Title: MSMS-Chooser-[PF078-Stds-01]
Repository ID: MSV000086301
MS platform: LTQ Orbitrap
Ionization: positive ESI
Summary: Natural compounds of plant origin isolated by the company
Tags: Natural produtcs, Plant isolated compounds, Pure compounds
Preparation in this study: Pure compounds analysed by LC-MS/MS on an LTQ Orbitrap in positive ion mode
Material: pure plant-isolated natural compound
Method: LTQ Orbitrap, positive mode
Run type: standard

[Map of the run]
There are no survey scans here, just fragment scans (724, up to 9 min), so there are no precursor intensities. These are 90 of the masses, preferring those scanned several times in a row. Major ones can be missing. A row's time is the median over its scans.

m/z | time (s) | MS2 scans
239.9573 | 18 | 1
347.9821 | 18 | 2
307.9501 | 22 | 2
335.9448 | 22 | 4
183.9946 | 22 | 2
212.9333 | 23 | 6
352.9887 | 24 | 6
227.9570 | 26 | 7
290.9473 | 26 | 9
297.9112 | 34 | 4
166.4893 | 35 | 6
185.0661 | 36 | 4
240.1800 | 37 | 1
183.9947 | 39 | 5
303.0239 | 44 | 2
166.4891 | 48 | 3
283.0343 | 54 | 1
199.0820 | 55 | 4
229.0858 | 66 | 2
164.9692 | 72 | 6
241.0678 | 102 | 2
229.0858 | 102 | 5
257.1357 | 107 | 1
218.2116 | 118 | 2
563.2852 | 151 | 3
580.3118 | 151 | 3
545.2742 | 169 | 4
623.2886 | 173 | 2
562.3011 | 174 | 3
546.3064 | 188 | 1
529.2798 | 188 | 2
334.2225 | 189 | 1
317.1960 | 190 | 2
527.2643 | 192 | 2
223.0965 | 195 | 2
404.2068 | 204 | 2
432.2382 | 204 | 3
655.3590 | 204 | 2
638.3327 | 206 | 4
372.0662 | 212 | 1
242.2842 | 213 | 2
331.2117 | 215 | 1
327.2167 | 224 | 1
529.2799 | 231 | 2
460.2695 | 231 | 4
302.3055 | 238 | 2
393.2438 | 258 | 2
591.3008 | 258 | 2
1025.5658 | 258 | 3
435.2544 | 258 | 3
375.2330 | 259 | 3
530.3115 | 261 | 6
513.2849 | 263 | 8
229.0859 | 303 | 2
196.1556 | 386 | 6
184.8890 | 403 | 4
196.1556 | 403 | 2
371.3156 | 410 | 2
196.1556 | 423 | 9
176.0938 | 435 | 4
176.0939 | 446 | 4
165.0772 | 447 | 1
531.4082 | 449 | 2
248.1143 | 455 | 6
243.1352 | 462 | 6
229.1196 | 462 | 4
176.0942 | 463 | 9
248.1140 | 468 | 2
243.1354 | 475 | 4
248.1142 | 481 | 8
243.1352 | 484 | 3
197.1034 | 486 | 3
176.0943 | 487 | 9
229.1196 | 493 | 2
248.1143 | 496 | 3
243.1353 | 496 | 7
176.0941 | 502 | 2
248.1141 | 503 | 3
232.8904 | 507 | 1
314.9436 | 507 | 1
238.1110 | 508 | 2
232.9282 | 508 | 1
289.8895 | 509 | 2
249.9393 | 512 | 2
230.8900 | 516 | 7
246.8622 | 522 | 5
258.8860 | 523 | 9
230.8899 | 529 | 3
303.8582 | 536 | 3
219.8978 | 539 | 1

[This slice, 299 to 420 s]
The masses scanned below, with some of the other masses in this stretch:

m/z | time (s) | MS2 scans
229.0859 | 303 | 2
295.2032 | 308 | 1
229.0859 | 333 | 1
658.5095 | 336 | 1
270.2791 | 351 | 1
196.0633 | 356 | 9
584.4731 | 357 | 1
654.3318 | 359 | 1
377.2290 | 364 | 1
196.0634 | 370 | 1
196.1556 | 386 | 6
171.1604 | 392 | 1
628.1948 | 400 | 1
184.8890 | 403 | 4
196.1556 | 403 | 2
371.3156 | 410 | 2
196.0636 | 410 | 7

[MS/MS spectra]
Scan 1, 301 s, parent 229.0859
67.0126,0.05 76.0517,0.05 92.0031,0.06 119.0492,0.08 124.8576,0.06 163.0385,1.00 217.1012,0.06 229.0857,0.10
Ion formula C14H13O3+; adduct and structure open. Confidence 0.91.
Structure candidates for C14H12O3 [M+H]+, most likely first: 0.11 7-(2-methylbut-3-yn-2-yloxy)chromen-2-one, C#CC(C)(C)Oc1ccc2ccc(=O)oc2c1; 0.03 7-pent-4-ynoxychromen-2-one, C#CCCCOc1ccc2ccc(=O)oc2c1; 0.03 7-(3-methylbuta-1,3-dienoxy)chromen-2-one, C=C(C)C=COc1ccc2ccc(=O)oc2c1; 0.83 something else
Annotated peaks: m/z 119.0492 C8H7O+ (C6H6O2 lost); m/z 163.0385 C9H7O3+ (C5H6 lost); m/z 229.0857 C14H13O3+ precursor

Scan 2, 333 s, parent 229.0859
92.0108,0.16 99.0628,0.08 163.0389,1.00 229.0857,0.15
Ion C14H13O3+, likely [M+H]+ of C14H12O3; structure open. Confidence 0.80.
Annotated peaks: m/z 163.0389 C9H7O3+ (C5H6 lost); m/z 229.0857 C14H13O3+ precursor

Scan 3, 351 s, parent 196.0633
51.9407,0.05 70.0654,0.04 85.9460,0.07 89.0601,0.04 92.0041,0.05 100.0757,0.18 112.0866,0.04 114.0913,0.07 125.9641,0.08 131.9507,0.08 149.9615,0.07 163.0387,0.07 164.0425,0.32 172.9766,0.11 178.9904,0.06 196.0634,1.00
Ion formula probably C6H14NO4S+.

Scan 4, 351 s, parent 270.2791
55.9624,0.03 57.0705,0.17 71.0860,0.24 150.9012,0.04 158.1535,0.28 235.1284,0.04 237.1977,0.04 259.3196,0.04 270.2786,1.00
Ion C17H36NO+, likely [M+H]+ of C17H35NO; structure open. Confidence 0.96.
Structure candidates for C17H35NO [M+H]+, most likely first: 0.28 N,N-bis(2-ethylhexyl)formamide, CCCCC(CC)CN(C=O)CC(CC)CCCC; 0.06 N,N-dioctylformamide, CCCCCCCCN(C=O)CCCCCCCC; 0.04 N-octylnonanamide, CCCCCCCCNC(=O)CCCCCCCC; 0.62 something else
Annotated peaks: m/z 57.0705 C4H9+; m/z 71.0860 C5H11+ (C12H25NO lost); m/z 158.1535 C9H20NO+ (C8H16 lost); m/z 270.2786 C17H36NO+ precursor

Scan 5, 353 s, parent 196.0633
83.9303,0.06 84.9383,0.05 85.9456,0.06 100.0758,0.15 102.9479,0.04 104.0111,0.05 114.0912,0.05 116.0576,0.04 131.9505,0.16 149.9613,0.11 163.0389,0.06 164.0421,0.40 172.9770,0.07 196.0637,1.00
Ion formula probably C6H14NO4S+.

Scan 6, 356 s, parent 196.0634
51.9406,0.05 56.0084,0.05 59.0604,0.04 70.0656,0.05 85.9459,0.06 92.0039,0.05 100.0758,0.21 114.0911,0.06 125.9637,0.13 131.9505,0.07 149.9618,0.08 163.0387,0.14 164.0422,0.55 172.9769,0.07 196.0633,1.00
Ion formula probably C6H14NO4S+.

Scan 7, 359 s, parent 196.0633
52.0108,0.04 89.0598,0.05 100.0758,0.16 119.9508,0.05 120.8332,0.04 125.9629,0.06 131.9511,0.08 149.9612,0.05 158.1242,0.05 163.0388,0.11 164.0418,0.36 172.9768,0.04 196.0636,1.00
Ion formula probably C6H14NO4S+.

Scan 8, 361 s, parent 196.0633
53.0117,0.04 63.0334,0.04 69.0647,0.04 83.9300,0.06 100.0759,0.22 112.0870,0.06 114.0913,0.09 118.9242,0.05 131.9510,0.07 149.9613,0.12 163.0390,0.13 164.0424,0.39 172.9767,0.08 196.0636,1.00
Ion formula probably C6H14NO4S+.

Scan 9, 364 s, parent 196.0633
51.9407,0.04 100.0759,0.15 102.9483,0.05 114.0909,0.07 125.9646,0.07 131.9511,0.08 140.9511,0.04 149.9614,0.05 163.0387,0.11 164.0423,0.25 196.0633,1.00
Ion formula probably C6H14NO4S+.

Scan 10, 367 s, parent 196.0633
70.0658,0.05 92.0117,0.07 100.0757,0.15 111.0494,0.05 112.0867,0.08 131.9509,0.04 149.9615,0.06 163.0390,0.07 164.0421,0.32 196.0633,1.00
Ion formula probably C6H14NO4S+.

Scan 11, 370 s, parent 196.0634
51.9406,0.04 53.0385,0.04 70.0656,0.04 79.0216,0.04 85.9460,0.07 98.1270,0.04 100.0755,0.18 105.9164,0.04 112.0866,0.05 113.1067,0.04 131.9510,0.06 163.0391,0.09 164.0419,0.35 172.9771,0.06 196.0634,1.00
Ion formula probably C6H14NO4S+.

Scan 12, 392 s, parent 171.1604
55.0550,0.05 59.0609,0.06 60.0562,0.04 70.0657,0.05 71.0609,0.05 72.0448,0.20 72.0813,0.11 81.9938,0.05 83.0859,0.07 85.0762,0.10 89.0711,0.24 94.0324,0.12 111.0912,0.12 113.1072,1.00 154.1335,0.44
Ion C8H19N4+, likely [M+H]+ of C8H18N4; structure open. Confidence 0.85.
Annotated peaks: m/z 55.0550 C4H7+ (C4H12N4 lost); m/z 59.0609 C2H7N2+ (C6H12N2 lost); m/z 70.0657 C4H8N+ (C4H11N3 lost); m/z 71.0609 C3H7N2+ (C5H12N2 lost); m/z 72.0813 C4H10N+ (C4H9N3 lost); m/z 83.0859 C6H11+ (C2H8N4 lost); m/z 85.0762 C4H9N2+ (C4H10N2 lost); m/z 111.0912 C6H11N2+ (C2H8N2 lost); m/z 113.1072 C6H13N2+ (C2H6N2 lost); m/z 154.1335 C8H16N3+ (NH3 lost)

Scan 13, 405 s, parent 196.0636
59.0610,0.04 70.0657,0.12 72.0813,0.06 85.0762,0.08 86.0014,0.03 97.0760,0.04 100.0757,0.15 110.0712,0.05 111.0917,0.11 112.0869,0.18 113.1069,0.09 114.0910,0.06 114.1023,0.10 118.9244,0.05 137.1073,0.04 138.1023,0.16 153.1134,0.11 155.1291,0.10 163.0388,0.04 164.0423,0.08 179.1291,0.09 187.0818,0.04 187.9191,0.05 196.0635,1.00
Ion formula probably C6H14NO4S+.

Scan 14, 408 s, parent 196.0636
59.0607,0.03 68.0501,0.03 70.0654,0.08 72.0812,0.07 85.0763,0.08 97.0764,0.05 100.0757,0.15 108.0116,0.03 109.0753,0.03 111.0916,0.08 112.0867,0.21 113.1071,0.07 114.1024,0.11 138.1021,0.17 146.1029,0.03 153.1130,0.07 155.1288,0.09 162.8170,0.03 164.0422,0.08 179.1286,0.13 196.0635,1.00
Ion formula probably C6H14NO4S+.

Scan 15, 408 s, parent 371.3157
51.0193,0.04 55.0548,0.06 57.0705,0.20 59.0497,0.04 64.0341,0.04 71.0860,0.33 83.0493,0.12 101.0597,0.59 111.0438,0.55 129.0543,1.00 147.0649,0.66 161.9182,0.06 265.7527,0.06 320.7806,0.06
Di(2-ethylhexyl) adipate, C22H42O4, [M+H]+, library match (level 2). SMILES CCCCC(CC)COC(=O)CCCCC(=O)OCC(CC)CCCC Regioisomers cannot be ruled out by MS2.
Annotated peaks: m/z 55.0548 C4H7+; m/z 57.0705 C4H9+ (*CCCC); m/z 71.0860 C5H11+; m/z 83.0493 C5H7O+; m/z 101.0597 C5H9O2+; m/z 111.0438 C6H7O2+; m/z 129.0543 C6H9O3+; m/z 147.0649 C6H11O4+

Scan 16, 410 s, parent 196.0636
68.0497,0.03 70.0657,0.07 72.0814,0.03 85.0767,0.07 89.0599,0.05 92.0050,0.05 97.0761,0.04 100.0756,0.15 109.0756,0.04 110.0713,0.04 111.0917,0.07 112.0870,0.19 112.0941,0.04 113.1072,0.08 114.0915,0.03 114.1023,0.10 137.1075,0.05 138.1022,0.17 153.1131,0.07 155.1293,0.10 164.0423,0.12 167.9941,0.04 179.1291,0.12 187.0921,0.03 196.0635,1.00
Ion formula probably C6H14NO4S+.

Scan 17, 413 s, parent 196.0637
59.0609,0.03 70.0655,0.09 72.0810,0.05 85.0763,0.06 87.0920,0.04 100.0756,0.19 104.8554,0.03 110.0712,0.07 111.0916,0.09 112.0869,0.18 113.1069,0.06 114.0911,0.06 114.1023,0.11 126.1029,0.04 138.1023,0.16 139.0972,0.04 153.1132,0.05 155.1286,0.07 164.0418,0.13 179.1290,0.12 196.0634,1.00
Likely MES, O=S(=O)(O)CCN1CCOCC1 (C6H13NO4S, [M+H]+).

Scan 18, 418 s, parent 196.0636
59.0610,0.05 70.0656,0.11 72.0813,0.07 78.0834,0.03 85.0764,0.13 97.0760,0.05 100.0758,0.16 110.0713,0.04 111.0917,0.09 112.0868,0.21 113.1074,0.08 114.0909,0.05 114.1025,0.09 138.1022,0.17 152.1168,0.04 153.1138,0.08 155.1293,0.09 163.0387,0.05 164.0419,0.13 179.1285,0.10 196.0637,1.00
Ion formula probably C6H14NO4S+.

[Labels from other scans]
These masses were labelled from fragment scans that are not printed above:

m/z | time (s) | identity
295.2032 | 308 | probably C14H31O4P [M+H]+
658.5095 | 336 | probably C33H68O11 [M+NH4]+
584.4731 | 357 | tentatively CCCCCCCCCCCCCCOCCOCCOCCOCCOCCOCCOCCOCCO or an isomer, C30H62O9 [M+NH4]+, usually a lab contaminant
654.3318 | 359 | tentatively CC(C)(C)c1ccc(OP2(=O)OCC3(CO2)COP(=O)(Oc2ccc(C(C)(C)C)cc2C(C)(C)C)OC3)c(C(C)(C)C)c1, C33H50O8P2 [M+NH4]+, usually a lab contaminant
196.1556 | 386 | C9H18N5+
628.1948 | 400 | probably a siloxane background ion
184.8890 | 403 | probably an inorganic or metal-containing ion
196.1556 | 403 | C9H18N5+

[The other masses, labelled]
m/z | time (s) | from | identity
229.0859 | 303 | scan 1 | C14H13O3+
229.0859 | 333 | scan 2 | probably C14H12O3 [M+H]+
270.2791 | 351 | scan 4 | probably C17H35NO [M+H]+
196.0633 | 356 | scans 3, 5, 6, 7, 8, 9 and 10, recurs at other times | tentatively C6H14NO4S+ (perhaps background, or a peak's tail)
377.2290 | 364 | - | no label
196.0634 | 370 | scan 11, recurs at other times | tentatively C6H14NO4S+ (perhaps background, or a peak's tail)
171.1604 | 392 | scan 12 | probably C8H18N4 [M+H]+
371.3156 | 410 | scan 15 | putatively Di(2-ethylhexyl) adipate, C22H42O4 [M+H]+, usually a lab contaminant
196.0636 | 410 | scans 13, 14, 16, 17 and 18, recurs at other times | likely MES, C6H13NO4S [M+H]+, usually a lab contaminant (perhaps background, or a peak's tail)